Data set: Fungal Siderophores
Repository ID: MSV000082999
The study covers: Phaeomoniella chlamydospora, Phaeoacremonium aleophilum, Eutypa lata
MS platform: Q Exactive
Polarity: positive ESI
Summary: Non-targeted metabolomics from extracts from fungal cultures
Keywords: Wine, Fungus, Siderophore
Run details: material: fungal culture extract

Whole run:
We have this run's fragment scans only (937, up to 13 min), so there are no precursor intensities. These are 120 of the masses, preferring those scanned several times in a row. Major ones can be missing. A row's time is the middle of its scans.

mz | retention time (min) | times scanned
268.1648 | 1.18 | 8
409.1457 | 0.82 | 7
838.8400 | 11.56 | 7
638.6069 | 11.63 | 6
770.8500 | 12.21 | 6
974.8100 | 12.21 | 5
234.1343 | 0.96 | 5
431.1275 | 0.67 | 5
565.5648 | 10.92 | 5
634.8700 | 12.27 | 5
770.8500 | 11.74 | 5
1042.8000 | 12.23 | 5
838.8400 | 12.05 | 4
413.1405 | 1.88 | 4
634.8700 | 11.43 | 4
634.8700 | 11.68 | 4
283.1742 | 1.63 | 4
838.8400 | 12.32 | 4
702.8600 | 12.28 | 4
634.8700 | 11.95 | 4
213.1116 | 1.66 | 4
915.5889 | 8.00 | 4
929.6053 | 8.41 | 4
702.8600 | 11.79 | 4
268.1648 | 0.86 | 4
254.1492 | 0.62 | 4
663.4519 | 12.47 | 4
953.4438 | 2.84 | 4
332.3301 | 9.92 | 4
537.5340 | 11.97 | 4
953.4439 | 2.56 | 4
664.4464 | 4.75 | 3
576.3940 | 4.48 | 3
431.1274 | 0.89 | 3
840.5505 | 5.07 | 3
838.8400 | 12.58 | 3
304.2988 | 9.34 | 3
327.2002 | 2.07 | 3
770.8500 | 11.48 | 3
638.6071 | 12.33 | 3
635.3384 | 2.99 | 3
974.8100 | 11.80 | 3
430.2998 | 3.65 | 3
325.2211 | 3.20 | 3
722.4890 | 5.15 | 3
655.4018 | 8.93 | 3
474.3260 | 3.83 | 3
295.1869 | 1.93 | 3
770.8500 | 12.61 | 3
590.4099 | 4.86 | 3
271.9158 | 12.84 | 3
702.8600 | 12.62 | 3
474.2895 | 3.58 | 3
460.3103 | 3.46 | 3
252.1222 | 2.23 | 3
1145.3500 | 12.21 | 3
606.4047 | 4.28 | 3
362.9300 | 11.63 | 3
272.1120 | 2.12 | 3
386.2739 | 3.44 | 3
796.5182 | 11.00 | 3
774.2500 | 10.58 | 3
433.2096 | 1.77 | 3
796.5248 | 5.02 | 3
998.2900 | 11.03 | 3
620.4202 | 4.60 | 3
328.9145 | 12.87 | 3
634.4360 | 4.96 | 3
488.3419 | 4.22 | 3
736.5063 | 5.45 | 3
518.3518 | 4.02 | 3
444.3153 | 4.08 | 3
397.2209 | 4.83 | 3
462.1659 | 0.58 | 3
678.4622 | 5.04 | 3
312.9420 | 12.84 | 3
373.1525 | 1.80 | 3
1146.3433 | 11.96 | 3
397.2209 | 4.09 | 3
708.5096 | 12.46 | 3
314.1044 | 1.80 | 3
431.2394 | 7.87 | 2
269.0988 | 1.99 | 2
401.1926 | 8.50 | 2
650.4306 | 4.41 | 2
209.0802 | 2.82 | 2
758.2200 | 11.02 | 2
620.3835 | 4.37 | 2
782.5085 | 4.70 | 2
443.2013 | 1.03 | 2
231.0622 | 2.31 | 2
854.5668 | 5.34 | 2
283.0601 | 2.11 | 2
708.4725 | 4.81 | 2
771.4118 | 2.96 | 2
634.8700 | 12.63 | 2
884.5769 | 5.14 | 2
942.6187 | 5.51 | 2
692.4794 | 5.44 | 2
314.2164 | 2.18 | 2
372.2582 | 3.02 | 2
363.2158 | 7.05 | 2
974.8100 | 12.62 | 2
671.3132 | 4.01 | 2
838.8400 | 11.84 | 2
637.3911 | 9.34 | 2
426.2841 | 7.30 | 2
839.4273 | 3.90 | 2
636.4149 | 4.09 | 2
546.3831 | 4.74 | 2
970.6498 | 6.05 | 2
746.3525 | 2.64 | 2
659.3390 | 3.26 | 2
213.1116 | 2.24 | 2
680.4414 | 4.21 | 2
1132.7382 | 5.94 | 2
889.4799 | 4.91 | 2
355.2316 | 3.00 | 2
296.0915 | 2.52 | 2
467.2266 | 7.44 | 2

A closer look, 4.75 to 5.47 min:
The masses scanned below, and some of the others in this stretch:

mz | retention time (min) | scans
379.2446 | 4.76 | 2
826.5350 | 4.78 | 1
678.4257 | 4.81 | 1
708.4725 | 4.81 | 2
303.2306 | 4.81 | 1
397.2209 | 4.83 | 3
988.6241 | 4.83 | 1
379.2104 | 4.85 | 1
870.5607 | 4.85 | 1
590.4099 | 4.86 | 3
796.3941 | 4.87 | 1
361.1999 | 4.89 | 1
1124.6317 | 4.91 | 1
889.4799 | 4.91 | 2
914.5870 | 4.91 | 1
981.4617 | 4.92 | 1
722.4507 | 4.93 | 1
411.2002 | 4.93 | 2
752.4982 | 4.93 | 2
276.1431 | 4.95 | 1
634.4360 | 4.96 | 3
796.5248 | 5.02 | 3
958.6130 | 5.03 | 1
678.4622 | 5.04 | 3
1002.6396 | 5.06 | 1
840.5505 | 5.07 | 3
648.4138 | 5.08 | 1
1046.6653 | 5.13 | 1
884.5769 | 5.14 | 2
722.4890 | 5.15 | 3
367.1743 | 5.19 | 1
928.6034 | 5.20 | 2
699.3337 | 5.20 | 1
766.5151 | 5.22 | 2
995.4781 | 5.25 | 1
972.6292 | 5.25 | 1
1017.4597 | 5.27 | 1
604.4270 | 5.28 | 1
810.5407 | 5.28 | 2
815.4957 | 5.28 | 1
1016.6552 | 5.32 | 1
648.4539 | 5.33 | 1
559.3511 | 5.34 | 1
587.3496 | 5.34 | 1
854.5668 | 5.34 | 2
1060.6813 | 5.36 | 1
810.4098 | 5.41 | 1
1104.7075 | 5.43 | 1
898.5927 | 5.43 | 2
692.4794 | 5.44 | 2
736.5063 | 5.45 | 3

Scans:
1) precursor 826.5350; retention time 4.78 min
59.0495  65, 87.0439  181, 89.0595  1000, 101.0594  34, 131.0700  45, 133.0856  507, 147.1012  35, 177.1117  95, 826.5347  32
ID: C37H80NO18+; most likely C37H76O18 as [M+NH4]+. No structure assigned. Class: Organooxygen compounds.
Annotated peaks:
  m/z 59.0495 C3H7O+
  m/z 87.0439 C4H7O2+
  m/z 89.0595 C4H9O2+
  m/z 131.0700 C6H11O3+
  m/z 133.0856 C6H13O3+
  m/z 177.1117 C8H17O4+
  m/z 826.5347 C37H80NO18+ (precursor)

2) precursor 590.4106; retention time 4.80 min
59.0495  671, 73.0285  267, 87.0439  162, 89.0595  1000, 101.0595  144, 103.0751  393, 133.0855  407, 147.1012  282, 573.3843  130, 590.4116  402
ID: C27H60NO12+; most likely C27H56O12 as [M+NH4]+. No structure assigned. Class: Organooxygen compounds.
Annotated peaks:
  m/z 59.0495 C3H7O+
  m/z 73.0285 C3H5O2+
  m/z 87.0439 C4H7O2+
  m/z 89.0595 C4H9O2+
  m/z 101.0595 C5H9O2+
  m/z 103.0751 C5H11O2+
  m/z 133.0855 C6H13O3+
  m/z 147.1012 C7H15O3+
  m/z 573.3843 C27H57O12+ (NH3 lost)
  m/z 590.4116 C27H60NO12+ (precursor)

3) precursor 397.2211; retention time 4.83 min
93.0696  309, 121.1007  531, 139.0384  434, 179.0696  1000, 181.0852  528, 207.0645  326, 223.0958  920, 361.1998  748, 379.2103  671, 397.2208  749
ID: Composition C21H33O7+; not identified further.
Annotated peaks:
  m/z 93.0696 C7H9+
  m/z 121.1007 C9H13+
  m/z 139.0384 C7H7O3+
  m/z 179.0696 C10H11O3+
  m/z 181.0852 C10H13O3+
  m/z 207.0645 C11H11O4+ (C10H22O3 lost)
  m/z 223.0958 C12H15O4+ (C9H18O3 lost)
  m/z 361.1998 C21H29O5+ (2 H2O lost)
  m/z 379.2103 C21H31O6+ (H2O lost)
  m/z 397.2208 C21H33O7+ (precursor)

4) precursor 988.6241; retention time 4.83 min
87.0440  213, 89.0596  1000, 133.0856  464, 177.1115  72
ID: Best ion formula, uncertain: C44H94NO22+.
Candidates for C44H90O22 [M+NH4]+, with the chance of each:
  OCCOCCOCCOCCOCCOCCOCCOCCOCCOCCOCCCCOCCOCCOCCOCCOCCOCCOCCOCCOCCOCCO (0.08)
  CCOCCOCCOCCOCCOCCOCCOCCOCCOCCOCCOCCOCCOCCOCCOCCOCCOCCOCCOCCOCCOCCO (in silico) (0.08)
  something else (0.84)
Annotated peaks:
  m/z 87.0440 C4H7O2+
  m/z 89.0596 C4H9O2+
  m/z 133.0856 C6H13O3+
  m/z 177.1115 C8H17O4+

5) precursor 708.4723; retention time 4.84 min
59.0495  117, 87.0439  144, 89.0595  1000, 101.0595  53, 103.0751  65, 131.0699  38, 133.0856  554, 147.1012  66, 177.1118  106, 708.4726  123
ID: C32H70NO15+; most likely C32H66O15 as [M+NH4]+. No structure assigned. Class: Organooxygen compounds.
Annotated peaks:
  m/z 59.0495 C3H7O+
  m/z 87.0439 C4H7O2+
  m/z 89.0595 C4H9O2+
  m/z 101.0595 C5H9O2+
  m/z 103.0751 C5H11O2+
  m/z 133.0856 C6H13O3+
  m/z 147.1012 C7H15O3+
  m/z 177.1118 C8H17O4+
  m/z 708.4726 C32H70NO15+ (precursor)

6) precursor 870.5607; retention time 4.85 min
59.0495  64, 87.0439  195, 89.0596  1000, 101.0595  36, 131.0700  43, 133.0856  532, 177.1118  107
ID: Best ion formula, uncertain: C39H84NO19+. Class: Organooxygen compounds.
Candidates for C39H80O19 [M+NH4]+, with the chance of each:
  CCCOCCOCCOCCOCCOCCOCCOCCOCCOCCOCCOCCOCCOCCOCCOCCOCCOCCOCCO (0.09)
  COCCOCCOCCOCCOCC(CCOCCOCCOCCOCCO)(CCOCCOCCOCCOCCO)COCCOCCOCCOC (0.04)
  something else (0.87)
Annotated peaks:
  m/z 59.0495 C3H7O+
  m/z 87.0439 C4H7O2+
  m/z 89.0596 C4H9O2+
  m/z 131.0700 C6H11O3+
  m/z 133.0856 C6H13O3+
  m/z 177.1118 C8H17O4+

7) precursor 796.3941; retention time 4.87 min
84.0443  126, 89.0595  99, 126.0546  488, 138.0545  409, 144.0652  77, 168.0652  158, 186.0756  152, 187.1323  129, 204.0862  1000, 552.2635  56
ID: Small ions: 168.0652 C8H10NO3+, 144.0652 C6H10NO3+, 138.0545 C7H8NO2+, 126.0546 C6H8NO2+, 89.0595 C4H9O2+, 84.0443 C4H6NO+.

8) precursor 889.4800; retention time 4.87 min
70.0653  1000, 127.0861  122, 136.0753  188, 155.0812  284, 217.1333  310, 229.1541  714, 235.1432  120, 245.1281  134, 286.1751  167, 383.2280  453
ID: [M+H]+ of C46H64N8O10; a weak lead is CCC(C)C(NC(=O)C1CCCN1C(=O)CNC(=O)C1CCCN1C(=O)C(Cc1ccccc1)NC(=O)C1CCCN1C(=O)C(Cc1ccc(O)cc1)NC(=O)C(N)C(C)C)C(=O)O or something close to it. Class: Carboxylic acids and derivatives.
Candidates for C46H64N8O10 [M+H]+, with the chance of each:
  CCC(C)C(NC(=O)C1CCCN1C(=O)CNC(=O)C1CCCN1C(=O)C(Cc1ccccc1)NC(=O)C1CCCN1C(=O)C(Cc1ccc(O)cc1)NC(=O)C(N)C(C)C)C(=O)O (0.23)
  CCC(C)C(NC(=O)C1CCCN1C(=O)CNC(=O)C1CCCN1C(=O)C(Cc1ccccc1)NC(=O)C1CCCN1C(=O)C(NC(=O)C(N)Cc1ccc(O)cc1)C(C)C)C(=O)O (in silico) (0.03)
  something else (0.74)
Annotated peaks:
  m/z 70.0653 C4H8N+
  m/z 127.0861 C6H11N2O+
  m/z 136.0753 C8H10NO+
  m/z 155.0812 C7H11N2O2+
  m/z 217.1333 C13H17N2O+
  m/z 229.1541 C11H21N2O3+
  m/z 235.1432 C13H19N2O2+
  m/z 245.1281 C14H17N2O2+
  m/z 286.1751 C13H24N3O4+

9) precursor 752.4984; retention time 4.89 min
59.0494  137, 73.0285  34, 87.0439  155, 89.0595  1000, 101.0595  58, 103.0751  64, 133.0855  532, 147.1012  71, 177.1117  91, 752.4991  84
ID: C34H74NO16+; most likely C34H70O16 as [M+NH4]+. No structure assigned. Class: Organooxygen compounds.
Annotated peaks:
  m/z 59.0494 C3H7O+
  m/z 87.0439 C4H7O2+
  m/z 89.0595 C4H9O2+
  m/z 101.0595 C5H9O2+
  m/z 103.0751 C5H11O2+
  m/z 133.0855 C6H13O3+
  m/z 147.1012 C7H15O3+
  m/z 177.1117 C8H17O4+
  m/z 752.4991 C34H74NO16+ (precursor)

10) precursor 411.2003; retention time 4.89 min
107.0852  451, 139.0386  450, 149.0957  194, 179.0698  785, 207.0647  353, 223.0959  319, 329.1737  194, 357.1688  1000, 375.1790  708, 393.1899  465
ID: C21H31O8+; most likely C21H30O8 as [M+H]+. No structure assigned.
Annotated peaks:
  m/z 107.0852 C8H11+
  m/z 139.0386 C7H7O3+
  m/z 149.0957 C10H13O+
  m/z 179.0698 C10H11O3+
  m/z 207.0647 C11H11O4+
  m/z 223.0959 C12H15O4+ (C9H16O4 lost)
  m/z 329.1737 C20H25O4+
  m/z 357.1688 C21H25O5+ (3 H2O lost)
  m/z 375.1790 C21H27O6+ (2 H2O lost)
  m/z 393.1899 C21H29O7+ (H2O lost)

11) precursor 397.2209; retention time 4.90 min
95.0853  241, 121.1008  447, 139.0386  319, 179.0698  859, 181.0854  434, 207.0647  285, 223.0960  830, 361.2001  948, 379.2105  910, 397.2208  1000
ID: Composition C21H33O7+; not identified further.
Annotated peaks:
  m/z 95.0853 C7H11+
  m/z 121.1008 C9H13+
  m/z 139.0386 C7H7O3+
  m/z 179.0698 C10H11O3+
  m/z 181.0854 C10H13O3+
  m/z 207.0647 C11H11O4+ (C10H22O3 lost)
  m/z 223.0960 C12H15O4+ (C9H18O3 lost)
  m/z 361.2001 C21H29O5+ (2 H2O lost)
  m/z 379.2105 C21H31O6+ (H2O lost)
  m/z 397.2208 C21H33O7+ (precursor)

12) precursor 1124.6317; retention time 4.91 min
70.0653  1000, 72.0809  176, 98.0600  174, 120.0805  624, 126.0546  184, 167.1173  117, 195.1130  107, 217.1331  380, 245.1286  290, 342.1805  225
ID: Small ions: 167.1173 C9H15N2O+, 126.0546 C6H8NO2+, 120.0805 C8H10N+, 98.0600 C5H8NO+, 72.0809 C4H10N+, 70.0653 C4H8N+. Possible markers: 120.0805 (phenylalanine immonium), 70.0653 (proline immonium).

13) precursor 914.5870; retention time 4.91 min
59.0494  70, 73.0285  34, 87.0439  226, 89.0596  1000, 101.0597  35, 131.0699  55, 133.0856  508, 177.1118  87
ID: Best ion formula, uncertain: C41H88NO20+.
Candidates for C41H84O20 [M+NH4]+, with the chance of each:
  CCCOCCOCCOCCOCCOCCOCCOCCOCCOCCOCCOCCOCCOCCOCCOCCOCCOCCOCCOCCO (0.24)
  something else (0.76)
Annotated peaks:
  m/z 59.0494 C3H7O+
  m/z 87.0439 C4H7O2+
  m/z 89.0596 C4H9O2+
  m/z 131.0699 C6H11O3+
  m/z 133.0856 C6H13O3+
  m/z 177.1118 C8H17O4+

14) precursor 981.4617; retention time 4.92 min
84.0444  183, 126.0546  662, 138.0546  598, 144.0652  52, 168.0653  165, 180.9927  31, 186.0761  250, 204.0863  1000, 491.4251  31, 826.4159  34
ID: Small ions: 168.0653 C8H10NO3+, 144.0652 C6H10NO3+, 138.0546 C7H8NO2+, 126.0546 C6H8NO2+, 84.0444 C4H6NO+. Possible markers: 84.0444 (glutamate or glutamine fragment).

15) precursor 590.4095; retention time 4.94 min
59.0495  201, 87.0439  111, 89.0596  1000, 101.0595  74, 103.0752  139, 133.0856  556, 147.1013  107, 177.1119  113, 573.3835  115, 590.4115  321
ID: C27H60NO12+; most likely C27H56O12 as [M+NH4]+. No structure assigned. Class: Organooxygen compounds.
Annotated peaks:
  m/z 59.0495 C3H7O+
  m/z 87.0439 C4H7O2+
  m/z 89.0596 C4H9O2+
  m/z 101.0595 C5H9O2+
  m/z 103.0752 C5H11O2+
  m/z 133.0856 C6H13O3+
  m/z 147.1013 C7H15O3+
  m/z 177.1119 C8H17O4+
  m/z 573.3835 C27H57O12+ (NH3 lost)
  m/z 590.4115 C27H60NO12+ (precursor)

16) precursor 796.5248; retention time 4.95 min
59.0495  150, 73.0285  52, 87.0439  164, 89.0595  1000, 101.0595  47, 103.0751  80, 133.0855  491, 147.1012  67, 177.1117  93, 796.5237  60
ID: C36H78NO17+; most likely C36H74O17 as [M+NH4]+. No structure assigned. Class: Organooxygen compounds.
Annotated peaks:
  m/z 59.0495 C3H7O+
  m/z 73.0285 C3H5O2+
  m/z 87.0439 C4H7O2+
  m/z 89.0595 C4H9O2+
  m/z 101.0595 C5H9O2+
  m/z 103.0751 C5H11O2+
  m/z 133.0855 C6H13O3+
  m/z 147.1012 C7H15O3+
  m/z 177.1117 C8H17O4+
  m/z 796.5237 C36H78NO17+ (precursor)

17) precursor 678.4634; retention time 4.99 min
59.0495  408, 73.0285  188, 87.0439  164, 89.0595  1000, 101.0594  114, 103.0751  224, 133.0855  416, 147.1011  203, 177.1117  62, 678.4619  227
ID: C31H68NO14+; most likely C31H64O14 as [M+NH4]+. No structure assigned. Class: Organooxygen compounds.
Annotated peaks:
  m/z 59.0495 C3H7O+
  m/z 73.0285 C3H5O2+
  m/z 87.0439 C4H7O2+
  m/z 89.0595 C4H9O2+
  m/z 101.0594 C5H9O2+
  m/z 103.0751 C5H11O2+
  m/z 133.0855 C6H13O3+
  m/z 147.1011 C7H15O3+
  m/z 177.1117 C8H17O4+
  m/z 678.4619 C31H68NO14+ (precursor)

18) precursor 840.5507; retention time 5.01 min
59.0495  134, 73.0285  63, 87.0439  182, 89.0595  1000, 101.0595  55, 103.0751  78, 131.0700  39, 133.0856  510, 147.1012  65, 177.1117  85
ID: Best ion formula, uncertain: C38H82NO18+.
Annotated peaks:
  m/z 59.0495 C3H7O+
  m/z 73.0285 C3H5O2+
  m/z 87.0439 C4H7O2+
  m/z 89.0595 C4H9O2+
  m/z 101.0595 C5H9O2+
  m/z 103.0751 C5H11O2+
  m/z 133.0856 C6H13O3+
  m/z 147.1012 C7H15O3+
  m/z 177.1117 C8H17O4+

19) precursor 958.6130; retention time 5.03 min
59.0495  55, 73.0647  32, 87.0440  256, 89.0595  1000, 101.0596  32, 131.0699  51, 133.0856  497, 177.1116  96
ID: Small ions: 133.0856 C6H13O3+, 131.0699 C6H11O3+, 89.0595 C4H9O2+, 87.0440 C4H7O2+, 59.0495 C3H7O+. Possible markers: 133.0856 (polyethylene glycol unit), 89.0595 (polyethylene glycol unit).

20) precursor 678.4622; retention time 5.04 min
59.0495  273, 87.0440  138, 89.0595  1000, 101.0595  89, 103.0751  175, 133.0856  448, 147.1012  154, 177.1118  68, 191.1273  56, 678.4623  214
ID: C31H68NO14+; most likely C31H64O14 as [M+NH4]+. No structure assigned. Class: Organooxygen compounds.
Annotated peaks:
  m/z 59.0495 C3H7O+
  m/z 87.0440 C4H7O2+
  m/z 89.0595 C4H9O2+
  m/z 101.0595 C5H9O2+
  m/z 103.0751 C5H11O2+
  m/z 133.0856 C6H13O3+
  m/z 147.1012 C7H15O3+
  m/z 177.1118 C8H17O4+
  m/z 191.1273 C9H19O4+
  m/z 678.4623 C31H68NO14+ (precursor)

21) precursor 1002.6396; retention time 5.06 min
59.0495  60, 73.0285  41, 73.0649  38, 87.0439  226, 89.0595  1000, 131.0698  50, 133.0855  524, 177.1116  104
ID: Small ions: 133.0855 C6H13O3+, 89.0595 C4H9O2+, 87.0439 C4H7O2+, 59.0495 C3H7O+. Possible markers: 133.0855 (polyethylene glycol unit), 89.0595 (polyethylene glycol unit).

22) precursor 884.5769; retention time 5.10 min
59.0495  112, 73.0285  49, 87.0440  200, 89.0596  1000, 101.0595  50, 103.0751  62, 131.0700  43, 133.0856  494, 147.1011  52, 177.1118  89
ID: Small ions: 147.1011 C7H15O3+, 133.0856 C6H13O3+, 103.0751 C5H11O2+, 89.0596 C4H9O2+, 87.0440 C4H7O2+, 59.0495 C3H7O+. Possible markers: 133.0856 (polyethylene glycol unit), 89.0596 (polyethylene glycol unit).

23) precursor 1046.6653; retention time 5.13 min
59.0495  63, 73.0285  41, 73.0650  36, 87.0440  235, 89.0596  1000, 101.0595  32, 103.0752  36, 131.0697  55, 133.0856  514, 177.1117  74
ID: Small ions: 133.0856 C6H13O3+, 131.0697 C6H11O3+, 89.0596 C4H9O2+, 87.0440 C4H7O2+, 59.0495 C3H7O+. Possible markers: 133.0856 (polyethylene glycol unit), 89.0596 (polyethylene glycol unit).

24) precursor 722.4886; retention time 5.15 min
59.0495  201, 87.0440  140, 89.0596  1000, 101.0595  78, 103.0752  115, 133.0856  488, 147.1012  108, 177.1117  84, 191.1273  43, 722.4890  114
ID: Small ions: 147.1012 C7H15O3+, 133.0856 C6H13O3+, 103.0752 C5H11O2+, 101.0595 C5H9O2+, 89.0596 C4H9O2+, 87.0440 C4H7O2+, 59.0495 C3H7O+. Possible markers: 133.0856 (polyethylene glycol unit), 89.0596 (polyethylene glycol unit).

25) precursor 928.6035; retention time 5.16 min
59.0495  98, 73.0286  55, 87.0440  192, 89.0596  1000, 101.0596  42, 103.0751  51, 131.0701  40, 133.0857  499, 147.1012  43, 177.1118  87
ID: Small ions: 133.0857 C6H13O3+, 103.0751 C5H11O2+, 89.0596 C4H9O2+, 87.0440 C4H7O2+, 73.0286 C3H5O2+, 59.0495 C3H7O+. Possible markers: 133.0857 (polyethylene glycol unit), 89.0596 (polyethylene glycol unit).

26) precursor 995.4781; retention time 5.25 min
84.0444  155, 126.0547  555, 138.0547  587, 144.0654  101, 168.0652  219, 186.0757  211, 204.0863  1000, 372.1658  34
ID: Small ions: 168.0652 C8H10NO3+, 144.0654 C6H10NO3+, 138.0547 C7H8NO2+, 126.0547 C6H8NO2+, 84.0444 C4H6NO+. Possible markers: 84.0444 (glutamate or glutamine fragment).

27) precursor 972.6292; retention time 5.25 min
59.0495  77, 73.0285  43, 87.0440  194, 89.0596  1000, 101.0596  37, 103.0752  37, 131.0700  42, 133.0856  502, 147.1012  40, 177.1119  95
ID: Best ion formula, uncertain: C44H94NO21+.
Annotated peaks:
  m/z 59.0495 C3H7O+
  m/z 73.0285 C3H5O2+
  m/z 87.0440 C4H7O2+
  m/z 89.0596 C4H9O2+
  m/z 131.0700 C6H11O3+
  m/z 133.0856 C6H13O3+
  m/z 177.1119 C8H17O4+

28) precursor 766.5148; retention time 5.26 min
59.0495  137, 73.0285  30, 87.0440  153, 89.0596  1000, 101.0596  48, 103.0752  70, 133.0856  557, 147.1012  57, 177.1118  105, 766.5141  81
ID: C35H76NO16+; most likely C35H72O16 as [M+NH4]+. No structure assigned. Class: Organooxygen compounds.
Annotated peaks:
  m/z 59.0495 C3H7O+
  m/z 87.0440 C4H7O2+
  m/z 89.0596 C4H9O2+
  m/z 101.0596 C5H9O2+
  m/z 103.0752 C5H11O2+
  m/z 133.0856 C6H13O3+
  m/z 147.1012 C7H15O3+
  m/z 177.1118 C8H17O4+
  m/z 766.5141 C35H76NO16+ (precursor)

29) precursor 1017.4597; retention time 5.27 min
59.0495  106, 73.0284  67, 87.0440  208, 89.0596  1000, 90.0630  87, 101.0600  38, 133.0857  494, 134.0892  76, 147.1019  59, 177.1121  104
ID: Small ions: 133.0857 C6H13O3+, 89.0596 C4H9O2+, 87.0440 C4H7O2+, 73.0284 C3H5O2+, 59.0495 C3H7O+. Possible markers: 133.0857 (polyethylene glycol unit), 89.0596 (polyethylene glycol unit).

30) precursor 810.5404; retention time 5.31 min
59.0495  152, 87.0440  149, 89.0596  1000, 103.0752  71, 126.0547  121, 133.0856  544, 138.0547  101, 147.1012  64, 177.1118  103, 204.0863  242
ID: Small ions: 147.1012 C7H15O3+, 138.0547 C7H8NO2+, 133.0856 C6H13O3+, 126.0547 C6H8NO2+, 103.0752 C5H11O2+, 89.0596 C4H9O2+, 87.0440 C4H7O2+, 59.0495 C3H7O+. Possible markers: 133.0856 (polyethylene glycol unit), 89.0596 (polyethylene glycol unit).

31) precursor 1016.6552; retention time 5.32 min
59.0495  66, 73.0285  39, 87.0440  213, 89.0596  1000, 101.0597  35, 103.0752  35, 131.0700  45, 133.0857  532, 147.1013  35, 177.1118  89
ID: Small ions: 133.0857 C6H13O3+, 89.0596 C4H9O2+, 87.0440 C4H7O2+, 59.0495 C3H7O+. Possible markers: 133.0857 (polyethylene glycol unit), 89.0596 (polyethylene glycol unit).

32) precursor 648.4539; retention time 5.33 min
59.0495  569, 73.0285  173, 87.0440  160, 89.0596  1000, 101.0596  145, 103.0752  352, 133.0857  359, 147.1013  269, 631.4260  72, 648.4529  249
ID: C30H66NO13+; most likely C30H62O13 as [M+NH4]+. No structure assigned. Class: Organooxygen compounds.
Annotated peaks:
  m/z 59.0495 C3H7O+
  m/z 73.0285 C3H5O2+
  m/z 87.0440 C4H7O2+
  m/z 89.0596 C4H9O2+
  m/z 101.0596 C5H9O2+
  m/z 103.0752 C5H11O2+
  m/z 133.0857 C6H13O3+
  m/z 147.1013 C7H15O3+
  m/z 631.4260 C30H63O13+ (NH3 lost)
  m/z 648.4529 C30H66NO13+ (precursor)

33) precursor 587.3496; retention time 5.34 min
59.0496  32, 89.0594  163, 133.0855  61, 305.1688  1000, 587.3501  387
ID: Small ions: 133.0855 C6H13O3+, 89.0594 C4H9O2+. Possible markers: 89.0594 (polyethylene glycol unit).

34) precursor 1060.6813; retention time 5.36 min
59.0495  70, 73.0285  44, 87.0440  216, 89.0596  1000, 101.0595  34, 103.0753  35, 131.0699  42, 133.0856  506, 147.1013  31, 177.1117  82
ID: C48H102NO23+; most likely C48H98O23 as [M+NH4]+. No structure assigned. Class: Organooxygen compounds.
Annotated peaks:
  m/z 59.0495 C3H7O+
  m/z 73.0285 C3H5O2+
  m/z 87.0440 C4H7O2+
  m/z 89.0596 C4H9O2+
  m/z 131.0699 C6H11O3+
  m/z 133.0856 C6H13O3+
  m/z 177.1117 C8H17O4+

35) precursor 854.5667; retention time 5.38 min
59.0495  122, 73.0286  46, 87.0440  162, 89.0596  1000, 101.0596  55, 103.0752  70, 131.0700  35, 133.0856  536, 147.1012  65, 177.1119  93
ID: Small ions: 147.1012 C7H15O3+, 133.0856 C6H13O3+, 103.0752 C5H11O2+, 101.0596 C5H9O2+, 89.0596 C4H9O2+, 87.0440 C4H7O2+, 59.0495 C3H7O+. Possible markers: 133.0856 (polyethylene glycol unit), 89.0596 (polyethylene glycol unit).

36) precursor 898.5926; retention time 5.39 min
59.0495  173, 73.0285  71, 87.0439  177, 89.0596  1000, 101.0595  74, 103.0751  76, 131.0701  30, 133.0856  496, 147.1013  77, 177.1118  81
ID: Small ions: 147.1013 C7H15O3+, 133.0856 C6H13O3+, 103.0751 C5H11O2+, 101.0595 C5H9O2+, 89.0596 C4H9O2+, 87.0439 C4H7O2+, 73.0285 C3H5O2+, 59.0495 C3H7O+. Possible markers: 133.0856 (polyethylene glycol unit), 89.0596 (polyethylene glycol unit).

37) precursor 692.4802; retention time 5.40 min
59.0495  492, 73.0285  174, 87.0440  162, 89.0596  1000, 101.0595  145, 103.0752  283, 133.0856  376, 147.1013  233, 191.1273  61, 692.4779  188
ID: C32H70NO14+; most likely C32H66O14 as [M+NH4]+. No structure assigned. Class: Organooxygen compounds.
Annotated peaks:
  m/z 59.0495 C3H7O+
  m/z 73.0285 C3H5O2+
  m/z 87.0440 C4H7O2+
  m/z 89.0596 C4H9O2+
  m/z 101.0595 C5H9O2+
  m/z 103.0752 C5H11O2+
  m/z 133.0856 C6H13O3+
  m/z 147.1013 C7H15O3+
  m/z 191.1273 C9H19O4+
  m/z 692.4779 C32H70NO14+ (precursor)

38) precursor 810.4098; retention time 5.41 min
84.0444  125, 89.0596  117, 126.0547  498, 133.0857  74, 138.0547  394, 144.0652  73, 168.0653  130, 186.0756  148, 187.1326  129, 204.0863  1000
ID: Small ions: 168.0653 C8H10NO3+, 144.0652 C6H10NO3+, 138.0547 C7H8NO2+, 133.0857 C6H13O3+, 126.0547 C6H8NO2+, 89.0596 C4H9O2+, 84.0444 C4H6NO+.

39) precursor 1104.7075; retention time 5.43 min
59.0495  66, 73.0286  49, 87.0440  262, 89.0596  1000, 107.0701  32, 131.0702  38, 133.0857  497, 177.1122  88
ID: Best ion formula, uncertain: C50H106NO24+.
Annotated peaks:
  m/z 59.0495 C3H7O+
  m/z 73.0286 C3H5O2+
  m/z 87.0440 C4H7O2+
  m/z 89.0596 C4H9O2+
  m/z 133.0857 C6H13O3+
  m/z 177.1122 C8H17O4+

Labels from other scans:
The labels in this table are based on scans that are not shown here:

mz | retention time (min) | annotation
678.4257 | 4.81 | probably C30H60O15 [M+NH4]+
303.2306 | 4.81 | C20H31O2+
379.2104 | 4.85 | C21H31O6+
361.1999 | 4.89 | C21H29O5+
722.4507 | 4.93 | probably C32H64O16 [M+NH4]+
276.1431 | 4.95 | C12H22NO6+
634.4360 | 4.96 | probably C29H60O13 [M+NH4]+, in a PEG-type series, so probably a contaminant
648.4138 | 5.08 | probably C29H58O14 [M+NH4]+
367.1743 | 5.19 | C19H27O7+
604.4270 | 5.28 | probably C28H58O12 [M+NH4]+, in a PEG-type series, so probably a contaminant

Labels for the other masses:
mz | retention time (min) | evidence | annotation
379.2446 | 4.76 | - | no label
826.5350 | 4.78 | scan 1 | probably C37H76O18 [M+NH4]+, in a PEG-type series, so probably a contaminant
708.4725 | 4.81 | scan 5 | probably C32H66O15 [M+NH4]+, in a PEG-type series, so probably a contaminant
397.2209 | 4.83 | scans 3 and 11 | C21H33O7+
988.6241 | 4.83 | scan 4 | tentatively C44H94NO22+, in a PEG-type series, so probably a contaminant
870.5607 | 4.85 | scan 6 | tentatively C39H84NO19+, in a PEG-type series, so probably a contaminant
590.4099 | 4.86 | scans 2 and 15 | probably C27H56O12 [M+NH4]+, in a PEG-type series, so probably a contaminant
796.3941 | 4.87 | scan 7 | no label
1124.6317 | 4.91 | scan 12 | no label
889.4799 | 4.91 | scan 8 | tentatively CCC(C)C(NC(=O)C1CCCN1C(=O)CNC(=O)C1CCCN1C(=O)C(Cc1ccccc1)NC(=O)C1CCCN1C(=O)C(Cc1ccc(O)cc1)NC(=O)C(N)C(C)C)C(=O)O or an isomer, C46H64N8O10 [M+H]+
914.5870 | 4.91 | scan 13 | tentatively C41H88NO20+, in a PEG-type series, so probably a contaminant
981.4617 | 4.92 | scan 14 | no label
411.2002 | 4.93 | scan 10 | probably C21H30O8 [M+H]+
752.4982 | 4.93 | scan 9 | probably C34H70O16 [M+NH4]+, in a PEG-type series, so probably a contaminant
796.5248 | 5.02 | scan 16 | probably C36H74O17 [M+NH4]+, in a PEG-type series, so probably a contaminant
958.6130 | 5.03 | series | likely an ethoxylated polymer, one of a series with steps of C2H4O
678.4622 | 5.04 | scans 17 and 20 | probably C31H64O14 [M+NH4]+, in a PEG-type series, so probably a contaminant
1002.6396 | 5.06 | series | likely an ethoxylated polymer, one of a series with steps of C2H4O
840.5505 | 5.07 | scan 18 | tentatively C38H82NO18+, in a PEG-type series, so probably a contaminant
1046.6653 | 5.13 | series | likely an ethoxylated polymer, one of a series with steps of C2H4O
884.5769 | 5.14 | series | likely an ethoxylated polymer, one of a series with steps of C2H4O
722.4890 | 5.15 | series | likely an ethoxylated polymer, one of a series with steps of C2H4O
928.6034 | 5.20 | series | likely an ethoxylated polymer, one of a series with steps of C2H4O
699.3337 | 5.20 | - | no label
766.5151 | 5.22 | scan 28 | probably C35H72O16 [M+NH4]+, in a PEG-type series, so probably a contaminant
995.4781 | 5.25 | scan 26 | no label
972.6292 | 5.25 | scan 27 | tentatively C44H94NO21+, in a PEG-type series, so probably a contaminant
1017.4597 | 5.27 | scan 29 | no label
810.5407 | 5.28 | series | likely an ethoxylated polymer, one of a series with steps of C2H4O
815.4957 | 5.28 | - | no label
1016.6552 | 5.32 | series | likely an ethoxylated polymer, one of a series with steps of C2H4O
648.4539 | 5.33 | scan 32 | probably C30H62O13 [M+NH4]+, in a PEG-type series, so probably a contaminant
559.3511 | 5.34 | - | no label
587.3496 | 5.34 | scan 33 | no label
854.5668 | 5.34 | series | likely an ethoxylated polymer, one of a series with steps of C2H4O
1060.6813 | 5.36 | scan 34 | probably C48H98O23 [M+NH4]+, in a PEG-type series, so probably a contaminant
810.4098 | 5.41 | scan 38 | no label
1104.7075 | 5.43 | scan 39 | tentatively C50H106NO24+, in a PEG-type series, so probably a contaminant
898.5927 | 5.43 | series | likely an ethoxylated polymer, one of a series with steps of C2H4O
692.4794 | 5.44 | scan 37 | probably C32H66O14 [M+NH4]+, in a PEG-type series, so probably a contaminant
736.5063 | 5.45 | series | likely an ethoxylated polymer, one of a series with steps of C2H4O